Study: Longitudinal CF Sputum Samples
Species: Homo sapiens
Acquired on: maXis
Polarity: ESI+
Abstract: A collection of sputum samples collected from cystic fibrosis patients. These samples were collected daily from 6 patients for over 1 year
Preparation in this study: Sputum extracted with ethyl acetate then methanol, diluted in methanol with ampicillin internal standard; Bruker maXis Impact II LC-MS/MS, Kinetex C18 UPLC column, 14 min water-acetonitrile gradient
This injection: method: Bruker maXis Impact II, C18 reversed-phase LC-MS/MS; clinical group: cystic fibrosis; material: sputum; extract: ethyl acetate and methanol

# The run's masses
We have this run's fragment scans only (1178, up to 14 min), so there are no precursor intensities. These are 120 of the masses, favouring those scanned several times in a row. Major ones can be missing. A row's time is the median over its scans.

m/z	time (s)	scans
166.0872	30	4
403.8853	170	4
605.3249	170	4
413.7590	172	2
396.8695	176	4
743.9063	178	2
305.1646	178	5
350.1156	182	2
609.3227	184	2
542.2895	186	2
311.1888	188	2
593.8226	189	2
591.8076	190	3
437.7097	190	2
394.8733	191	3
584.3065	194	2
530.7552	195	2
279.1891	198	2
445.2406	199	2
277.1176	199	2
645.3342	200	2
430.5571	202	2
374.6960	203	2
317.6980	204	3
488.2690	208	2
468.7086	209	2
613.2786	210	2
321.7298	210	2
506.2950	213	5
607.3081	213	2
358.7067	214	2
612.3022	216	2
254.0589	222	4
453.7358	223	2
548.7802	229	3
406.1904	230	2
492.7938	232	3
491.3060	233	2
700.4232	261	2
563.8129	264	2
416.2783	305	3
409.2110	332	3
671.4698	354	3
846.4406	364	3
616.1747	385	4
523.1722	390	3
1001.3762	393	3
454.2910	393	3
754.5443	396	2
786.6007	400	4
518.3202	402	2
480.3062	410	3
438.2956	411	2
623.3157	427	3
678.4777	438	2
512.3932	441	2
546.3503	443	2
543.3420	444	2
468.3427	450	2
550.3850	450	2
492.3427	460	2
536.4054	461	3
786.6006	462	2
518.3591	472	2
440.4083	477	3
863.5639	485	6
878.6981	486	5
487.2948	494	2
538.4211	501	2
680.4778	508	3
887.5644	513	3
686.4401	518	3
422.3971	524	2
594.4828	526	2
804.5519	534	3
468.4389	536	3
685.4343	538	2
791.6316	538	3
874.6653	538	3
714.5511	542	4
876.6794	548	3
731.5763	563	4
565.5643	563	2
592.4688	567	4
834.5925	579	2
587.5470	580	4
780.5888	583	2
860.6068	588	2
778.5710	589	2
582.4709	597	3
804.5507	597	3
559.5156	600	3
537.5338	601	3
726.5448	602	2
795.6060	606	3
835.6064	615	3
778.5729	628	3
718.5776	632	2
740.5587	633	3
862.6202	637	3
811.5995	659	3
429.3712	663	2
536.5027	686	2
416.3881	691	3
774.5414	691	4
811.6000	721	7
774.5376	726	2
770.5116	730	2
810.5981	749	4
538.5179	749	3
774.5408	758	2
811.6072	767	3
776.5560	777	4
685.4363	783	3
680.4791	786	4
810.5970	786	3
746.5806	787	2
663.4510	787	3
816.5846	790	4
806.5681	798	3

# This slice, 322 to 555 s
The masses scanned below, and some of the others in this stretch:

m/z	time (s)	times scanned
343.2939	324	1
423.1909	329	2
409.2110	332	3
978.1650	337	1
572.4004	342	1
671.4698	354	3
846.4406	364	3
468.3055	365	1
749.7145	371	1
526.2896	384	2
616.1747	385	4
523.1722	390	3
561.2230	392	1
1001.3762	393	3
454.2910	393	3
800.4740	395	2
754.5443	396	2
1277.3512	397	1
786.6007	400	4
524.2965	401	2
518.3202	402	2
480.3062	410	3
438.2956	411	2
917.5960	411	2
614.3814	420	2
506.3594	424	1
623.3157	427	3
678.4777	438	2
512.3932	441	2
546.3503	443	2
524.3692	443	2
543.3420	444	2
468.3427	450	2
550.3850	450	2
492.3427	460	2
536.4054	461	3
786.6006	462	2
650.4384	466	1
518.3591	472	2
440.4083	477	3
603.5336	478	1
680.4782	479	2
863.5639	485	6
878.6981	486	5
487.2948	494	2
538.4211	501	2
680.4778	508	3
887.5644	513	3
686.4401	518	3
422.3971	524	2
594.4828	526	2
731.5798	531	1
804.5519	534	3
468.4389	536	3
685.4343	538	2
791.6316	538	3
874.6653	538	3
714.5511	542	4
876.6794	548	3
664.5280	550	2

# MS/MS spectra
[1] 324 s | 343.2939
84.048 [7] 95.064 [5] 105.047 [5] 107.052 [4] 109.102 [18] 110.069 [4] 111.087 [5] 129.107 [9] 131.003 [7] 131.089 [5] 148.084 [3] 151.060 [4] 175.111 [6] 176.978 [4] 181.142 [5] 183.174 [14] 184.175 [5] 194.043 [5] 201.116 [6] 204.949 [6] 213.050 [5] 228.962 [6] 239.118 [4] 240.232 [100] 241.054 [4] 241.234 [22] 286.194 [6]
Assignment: Ion formula probably C19H39N2O3+. Confidence 0.86. Class: Carboxylic acids and derivatives. A better scan would help confirm this.
Peak assignments:
  109.102 C8H13+
  183.174 C12H23O+ loss of C7H16N2O2
  240.232 C15H30NO+ loss of C4H9NO2

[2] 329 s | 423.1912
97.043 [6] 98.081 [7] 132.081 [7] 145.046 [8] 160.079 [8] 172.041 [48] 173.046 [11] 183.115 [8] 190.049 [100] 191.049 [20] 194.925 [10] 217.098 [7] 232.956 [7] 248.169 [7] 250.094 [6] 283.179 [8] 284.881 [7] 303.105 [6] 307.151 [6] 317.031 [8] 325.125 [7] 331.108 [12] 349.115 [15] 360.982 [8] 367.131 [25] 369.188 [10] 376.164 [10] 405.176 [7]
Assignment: Ion C24H27N2O5+, likely [M+H]+ of C24H26N2O5; structure open. A better scan would help confirm this. Confidence 0.77.
Peak assignments:
  132.081 C9H10N+
  190.049 C10H8NO3+
  217.098 C12H13N2O2+

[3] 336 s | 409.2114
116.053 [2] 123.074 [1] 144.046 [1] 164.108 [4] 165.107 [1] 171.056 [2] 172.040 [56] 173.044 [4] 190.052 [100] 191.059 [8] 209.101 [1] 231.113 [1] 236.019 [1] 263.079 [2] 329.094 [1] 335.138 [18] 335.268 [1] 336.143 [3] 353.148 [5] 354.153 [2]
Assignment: Ion formula probably C24H29N2O4+. A better scan would help confirm this.

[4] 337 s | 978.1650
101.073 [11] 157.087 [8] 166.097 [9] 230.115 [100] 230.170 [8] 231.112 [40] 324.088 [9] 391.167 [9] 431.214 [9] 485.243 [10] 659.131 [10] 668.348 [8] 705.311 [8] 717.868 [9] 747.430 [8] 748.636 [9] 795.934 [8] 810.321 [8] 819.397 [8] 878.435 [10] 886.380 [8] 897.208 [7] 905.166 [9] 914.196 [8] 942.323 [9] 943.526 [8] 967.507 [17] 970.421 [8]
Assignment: Low-mass fragments fit 166.097 C8H12N3O+, 157.087 C8H13O3+.

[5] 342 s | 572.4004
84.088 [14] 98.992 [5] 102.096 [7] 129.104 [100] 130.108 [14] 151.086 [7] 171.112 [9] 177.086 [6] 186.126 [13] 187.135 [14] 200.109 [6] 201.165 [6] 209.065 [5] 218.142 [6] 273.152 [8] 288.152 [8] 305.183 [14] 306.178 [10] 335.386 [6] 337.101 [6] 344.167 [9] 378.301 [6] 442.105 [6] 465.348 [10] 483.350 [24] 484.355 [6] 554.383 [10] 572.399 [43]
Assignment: Composition C28H54N5O7+; not identified further. A better scan would help confirm this.

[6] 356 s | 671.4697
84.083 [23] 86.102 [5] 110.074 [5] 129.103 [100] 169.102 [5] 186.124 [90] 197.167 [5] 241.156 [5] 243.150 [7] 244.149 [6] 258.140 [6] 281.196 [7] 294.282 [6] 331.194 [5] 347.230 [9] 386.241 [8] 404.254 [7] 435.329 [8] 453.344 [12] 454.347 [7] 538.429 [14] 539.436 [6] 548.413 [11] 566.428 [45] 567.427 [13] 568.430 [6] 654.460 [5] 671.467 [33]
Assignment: Ion C33H63N6O8+, likely [M+H]+ of C33H62N6O8; structure open. Confidence 0.78.
Peak assignments:
  129.103 C6H13N2O+
  186.124 C8H16N3O2+
  243.150 C15H19N2O+
  258.140 C6H20N5O6+
  331.194 C9H27N6O7+
  386.241 C17H32N5O5+
  538.429 C28H60NO8+ loss of C5H3N5
  539.436 C26H59N4O7+ loss of C7H4N2O
  548.413 C29H58NO8+ loss of C4H5N5
  566.428 C30H56N5O5+ loss of C3H7NO3
  567.427 C31H57N3O6+•
  671.467 C33H63N6O8+ (precursor)

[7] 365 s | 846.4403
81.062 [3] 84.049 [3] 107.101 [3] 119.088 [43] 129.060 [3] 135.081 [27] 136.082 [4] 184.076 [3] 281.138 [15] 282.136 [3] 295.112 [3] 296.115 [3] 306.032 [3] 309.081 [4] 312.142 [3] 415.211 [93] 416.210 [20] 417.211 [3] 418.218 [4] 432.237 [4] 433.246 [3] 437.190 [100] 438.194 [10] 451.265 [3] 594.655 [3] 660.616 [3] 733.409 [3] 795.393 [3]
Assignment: Ion formula probably C48H64NO12+. This ion alone may not settle the call. Confidence 0.72.
Peak assignments:
  135.081 C9H11O+
  281.138 C15H21O5+
  415.211 C24H31O6+
  432.237 C24H34NO6+
  437.190 C33H25O+

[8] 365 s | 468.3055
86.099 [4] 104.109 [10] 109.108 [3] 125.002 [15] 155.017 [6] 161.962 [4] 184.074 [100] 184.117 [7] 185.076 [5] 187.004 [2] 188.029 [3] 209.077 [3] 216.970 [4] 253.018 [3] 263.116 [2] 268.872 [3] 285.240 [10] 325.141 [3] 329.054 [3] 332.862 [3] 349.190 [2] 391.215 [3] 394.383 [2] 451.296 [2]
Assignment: Ion formula probably C22H47NO7P+. A better scan would help confirm this. Confidence 0.90.
Peak assignments:
  184.074 C5H15NO4P+

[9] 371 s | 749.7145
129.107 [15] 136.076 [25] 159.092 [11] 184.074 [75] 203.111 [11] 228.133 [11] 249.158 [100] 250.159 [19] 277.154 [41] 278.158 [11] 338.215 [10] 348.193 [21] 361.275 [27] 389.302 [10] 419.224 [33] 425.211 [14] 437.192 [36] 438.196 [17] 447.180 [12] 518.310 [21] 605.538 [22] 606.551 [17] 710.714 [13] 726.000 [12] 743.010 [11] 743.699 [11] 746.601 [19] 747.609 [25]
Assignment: Low-mass fragments fit 159.092 C10H11N2+, 136.076 C8H10NO+. Often a marker: 136.076 (tyrosine immonium); isomers are possible.

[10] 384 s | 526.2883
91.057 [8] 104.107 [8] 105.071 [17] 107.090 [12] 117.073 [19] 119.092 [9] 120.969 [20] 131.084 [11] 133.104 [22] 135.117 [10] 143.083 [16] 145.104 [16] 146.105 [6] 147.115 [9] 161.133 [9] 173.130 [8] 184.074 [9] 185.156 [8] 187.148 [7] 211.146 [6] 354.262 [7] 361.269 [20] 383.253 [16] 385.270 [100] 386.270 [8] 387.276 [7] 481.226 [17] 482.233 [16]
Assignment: Ion formula probably C27H45NO7P+.

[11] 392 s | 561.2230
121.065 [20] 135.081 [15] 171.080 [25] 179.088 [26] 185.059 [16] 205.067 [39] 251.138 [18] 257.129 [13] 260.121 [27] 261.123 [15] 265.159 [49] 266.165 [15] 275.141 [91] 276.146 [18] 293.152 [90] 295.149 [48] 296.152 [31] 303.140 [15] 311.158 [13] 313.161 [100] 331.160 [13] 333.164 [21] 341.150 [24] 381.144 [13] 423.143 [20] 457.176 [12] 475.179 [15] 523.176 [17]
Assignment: Low-mass fragments fit 135.081 C9H11O+, 121.065 C8H9O+.

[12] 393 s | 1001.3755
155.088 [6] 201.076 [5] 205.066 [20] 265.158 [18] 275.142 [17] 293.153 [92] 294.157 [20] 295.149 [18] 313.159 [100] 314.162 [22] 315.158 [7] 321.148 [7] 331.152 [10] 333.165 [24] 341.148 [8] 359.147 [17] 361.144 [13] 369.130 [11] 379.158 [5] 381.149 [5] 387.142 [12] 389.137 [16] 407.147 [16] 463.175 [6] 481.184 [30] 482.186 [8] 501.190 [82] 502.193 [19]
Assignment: Ion formula probably C50H63F6O10S2+. Confidence 0.82.
Peak assignments:
  265.158 C19H21O+
  275.142 C20H19O+

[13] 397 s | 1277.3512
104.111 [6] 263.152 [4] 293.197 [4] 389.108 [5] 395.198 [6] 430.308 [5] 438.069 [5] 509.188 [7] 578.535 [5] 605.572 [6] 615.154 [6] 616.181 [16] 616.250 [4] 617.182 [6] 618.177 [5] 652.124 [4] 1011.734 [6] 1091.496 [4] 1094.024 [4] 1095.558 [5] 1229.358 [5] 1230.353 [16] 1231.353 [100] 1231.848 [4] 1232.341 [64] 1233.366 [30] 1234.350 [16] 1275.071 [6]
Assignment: Losses from the precursor: HNCO to 1234.350, CO2 to 1233.366, CH2O2 to 1231.353.

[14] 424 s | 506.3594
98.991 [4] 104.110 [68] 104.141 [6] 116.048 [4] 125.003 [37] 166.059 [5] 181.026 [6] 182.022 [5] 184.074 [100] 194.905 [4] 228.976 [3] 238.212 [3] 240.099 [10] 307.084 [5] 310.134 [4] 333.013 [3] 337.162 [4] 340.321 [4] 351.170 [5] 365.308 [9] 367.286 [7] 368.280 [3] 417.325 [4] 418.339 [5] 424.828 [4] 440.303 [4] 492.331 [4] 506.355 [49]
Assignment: Composition C26H53NO6P+; not identified further. Confidence 0.98. Class: Glycerophospholipids. A better scan would help confirm this.
Peak assignments:
  181.026 C5H10O5P+
  182.022 C4H9NO5P+
  184.074 C5H15NO4P+
  240.099 C8H19NO5P+
  340.321 C21H42NO2+ loss of C5H11O4P
  506.355 C26H53NO6P+ (precursor)

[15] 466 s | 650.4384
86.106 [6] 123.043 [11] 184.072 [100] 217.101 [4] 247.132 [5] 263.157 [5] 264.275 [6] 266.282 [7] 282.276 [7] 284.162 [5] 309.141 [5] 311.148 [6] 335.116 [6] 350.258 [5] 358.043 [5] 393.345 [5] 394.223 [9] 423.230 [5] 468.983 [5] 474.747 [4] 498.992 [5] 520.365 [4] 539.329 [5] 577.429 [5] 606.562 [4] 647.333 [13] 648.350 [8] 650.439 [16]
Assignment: Ion formula probably C33H65NO9P+.

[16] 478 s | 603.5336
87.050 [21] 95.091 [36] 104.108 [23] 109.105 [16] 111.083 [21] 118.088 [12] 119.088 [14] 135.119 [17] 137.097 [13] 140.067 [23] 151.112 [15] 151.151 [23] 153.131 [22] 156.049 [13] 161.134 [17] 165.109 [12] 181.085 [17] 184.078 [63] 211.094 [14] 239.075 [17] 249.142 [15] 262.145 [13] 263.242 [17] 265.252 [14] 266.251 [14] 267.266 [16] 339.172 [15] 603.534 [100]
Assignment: Ion formula probably C39H71O4+. Some main peaks are unassigned, so the spectrum may be mixed.

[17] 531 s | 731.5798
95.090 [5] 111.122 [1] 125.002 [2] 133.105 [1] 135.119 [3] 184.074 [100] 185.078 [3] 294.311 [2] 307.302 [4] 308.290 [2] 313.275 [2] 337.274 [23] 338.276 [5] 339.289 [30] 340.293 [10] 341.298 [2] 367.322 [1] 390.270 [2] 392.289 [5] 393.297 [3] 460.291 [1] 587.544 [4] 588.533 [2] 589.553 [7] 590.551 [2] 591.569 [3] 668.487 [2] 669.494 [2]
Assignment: Ion formula probably C41H81NO7P+. What was isolated is the M+1 isotope of that ion. Confidence 0.79.

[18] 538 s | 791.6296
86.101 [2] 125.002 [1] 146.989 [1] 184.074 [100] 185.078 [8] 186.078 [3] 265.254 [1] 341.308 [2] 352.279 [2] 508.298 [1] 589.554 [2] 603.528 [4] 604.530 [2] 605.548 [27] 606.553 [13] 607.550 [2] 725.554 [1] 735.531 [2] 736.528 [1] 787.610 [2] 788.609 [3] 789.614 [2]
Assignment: Ion formula probably C44H89NO8P+. What was isolated is the M+1 isotope of that ion. Confidence 0.60.

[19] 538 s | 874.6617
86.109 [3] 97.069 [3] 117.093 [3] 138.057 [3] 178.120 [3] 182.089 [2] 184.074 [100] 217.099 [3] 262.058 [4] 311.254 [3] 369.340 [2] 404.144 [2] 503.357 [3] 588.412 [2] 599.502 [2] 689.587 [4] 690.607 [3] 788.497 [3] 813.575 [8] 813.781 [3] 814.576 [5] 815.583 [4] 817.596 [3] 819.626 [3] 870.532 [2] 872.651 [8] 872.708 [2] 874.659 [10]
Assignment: Level 3: PC O-44:7 | C52H92NO7P | [M+H]+.
Peak assignments:
  184.074 C5H15NO4P+
  874.659 C52H93NO7P+ (precursor)

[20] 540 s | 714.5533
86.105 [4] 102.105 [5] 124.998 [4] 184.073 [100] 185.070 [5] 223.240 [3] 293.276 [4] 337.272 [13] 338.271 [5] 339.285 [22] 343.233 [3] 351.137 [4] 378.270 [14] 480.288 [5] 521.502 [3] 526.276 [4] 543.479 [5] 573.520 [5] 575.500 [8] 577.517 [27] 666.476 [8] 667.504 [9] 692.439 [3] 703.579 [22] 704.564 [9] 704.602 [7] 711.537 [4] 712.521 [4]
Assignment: Ion formula probably C39H77N3O6P+. This ion alone may not settle the call. Confidence 0.60.
Peak assignments:
  124.998 C4HN2O3+
  184.073 C5H15NO4P+
  543.479 C36H63O3+

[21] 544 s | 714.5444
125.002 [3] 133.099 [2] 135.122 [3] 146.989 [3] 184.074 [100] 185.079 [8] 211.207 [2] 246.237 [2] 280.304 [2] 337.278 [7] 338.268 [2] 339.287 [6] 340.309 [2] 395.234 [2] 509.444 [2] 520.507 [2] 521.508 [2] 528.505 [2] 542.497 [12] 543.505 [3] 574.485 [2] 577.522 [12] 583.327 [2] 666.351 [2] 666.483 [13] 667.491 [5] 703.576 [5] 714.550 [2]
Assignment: Level 3: PC O-32:3 | C40H76NO7P | [M+H]+.
Peak assignments:
  184.074 C5H15NO4P+
  577.522 C37H69O4+ loss of C3H8NO3P
  666.483 C38H69NO6P+
  714.550 C40H77NO7P+ (precursor)

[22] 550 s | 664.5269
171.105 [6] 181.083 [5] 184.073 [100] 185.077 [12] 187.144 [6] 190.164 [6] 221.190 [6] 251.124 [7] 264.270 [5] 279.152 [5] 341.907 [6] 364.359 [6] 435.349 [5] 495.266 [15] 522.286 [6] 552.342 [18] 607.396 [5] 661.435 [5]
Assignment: Lipid: PC O-28:0 (C36H74NO7P, [M+H]+).
Peak assignments:
  184.073 C5H15NO4P+
  221.190 C15H25O+
  364.359 C24H46NO+

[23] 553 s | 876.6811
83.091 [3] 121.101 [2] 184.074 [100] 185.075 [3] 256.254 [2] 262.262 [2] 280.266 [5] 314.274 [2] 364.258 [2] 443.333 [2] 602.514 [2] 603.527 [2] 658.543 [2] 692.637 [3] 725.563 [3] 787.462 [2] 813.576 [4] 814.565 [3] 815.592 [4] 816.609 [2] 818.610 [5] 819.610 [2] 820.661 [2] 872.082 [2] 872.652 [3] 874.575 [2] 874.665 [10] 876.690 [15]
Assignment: Level 3: PC O-44:6 | C52H94NO7P | [M+H]+.
Peak assignments:
  184.074 C5H15NO4P+
  818.610 C48H85NO7P+ loss of C4H10
  876.690 C52H95NO7P+ (precursor)

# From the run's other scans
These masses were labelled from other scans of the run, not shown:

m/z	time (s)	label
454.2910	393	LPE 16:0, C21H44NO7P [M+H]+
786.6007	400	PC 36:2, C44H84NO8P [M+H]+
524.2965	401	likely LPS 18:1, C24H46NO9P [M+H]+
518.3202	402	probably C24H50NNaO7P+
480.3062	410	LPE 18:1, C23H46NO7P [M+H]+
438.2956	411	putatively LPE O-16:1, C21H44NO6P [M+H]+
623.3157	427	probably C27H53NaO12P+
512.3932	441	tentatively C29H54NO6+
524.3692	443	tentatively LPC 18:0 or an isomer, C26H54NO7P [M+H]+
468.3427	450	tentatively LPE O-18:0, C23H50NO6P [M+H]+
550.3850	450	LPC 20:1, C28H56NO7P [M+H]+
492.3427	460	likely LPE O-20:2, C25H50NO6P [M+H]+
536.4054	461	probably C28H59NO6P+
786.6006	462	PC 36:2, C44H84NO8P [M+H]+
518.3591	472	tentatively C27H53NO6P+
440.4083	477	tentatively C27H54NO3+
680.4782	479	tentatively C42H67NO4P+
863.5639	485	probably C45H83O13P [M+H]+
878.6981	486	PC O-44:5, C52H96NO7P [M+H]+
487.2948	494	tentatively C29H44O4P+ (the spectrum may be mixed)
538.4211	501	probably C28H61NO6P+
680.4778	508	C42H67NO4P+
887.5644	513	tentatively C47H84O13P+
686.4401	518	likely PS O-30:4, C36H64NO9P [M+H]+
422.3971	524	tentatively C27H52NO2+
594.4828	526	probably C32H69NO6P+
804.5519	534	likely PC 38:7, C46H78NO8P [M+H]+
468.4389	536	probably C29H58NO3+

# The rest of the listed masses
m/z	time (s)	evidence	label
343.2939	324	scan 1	tentatively C19H39N2O3+
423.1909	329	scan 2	probably C24H26N2O5 [M+H]+
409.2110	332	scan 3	tentatively C24H29N2O4+
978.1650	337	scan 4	not assigned
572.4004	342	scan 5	probably C28H54N5O7+
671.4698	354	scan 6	probably C33H62N6O8 [M+H]+
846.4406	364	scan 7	tentatively C48H64NO12+
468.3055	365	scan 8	tentatively C22H47NO7P+
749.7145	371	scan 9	not assigned
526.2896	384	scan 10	tentatively C27H45NO7P+
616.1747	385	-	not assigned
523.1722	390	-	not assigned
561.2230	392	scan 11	not assigned
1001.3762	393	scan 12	tentatively C50H63F6O10S2+
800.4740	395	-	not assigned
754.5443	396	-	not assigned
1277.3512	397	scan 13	not assigned
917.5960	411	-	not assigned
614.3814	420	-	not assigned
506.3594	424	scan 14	probably C26H53NO6P+
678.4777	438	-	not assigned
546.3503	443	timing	probably [M+Na]+ of the molecule that gives 524.3692 (tentatively LPC 18:0 or an isomer)
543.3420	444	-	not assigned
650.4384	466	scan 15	tentatively C33H65NO9P+
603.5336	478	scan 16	tentatively C39H71O4+ (the spectrum may be mixed)
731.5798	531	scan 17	perhaps an isotope peak of C41H81NO7P+
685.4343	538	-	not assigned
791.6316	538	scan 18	perhaps an isotope peak of C44H89NO8P+
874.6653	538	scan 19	PC O-44:7, C52H92NO7P [M+H]+
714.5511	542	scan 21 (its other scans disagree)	PC O-32:3, C40H76NO7P [M+H]+
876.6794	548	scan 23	PC O-44:6, C52H94NO7P [M+H]+
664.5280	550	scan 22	PC O-28:0, C36H74NO7P [M+H]+

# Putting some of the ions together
- At 443 s, 2 masses probably come from one molecule, tentatively LPC 18:0 or an isomer (C26H54NO7P): 524.3692 [M+H]+ and 546.3503 [M+Na]+.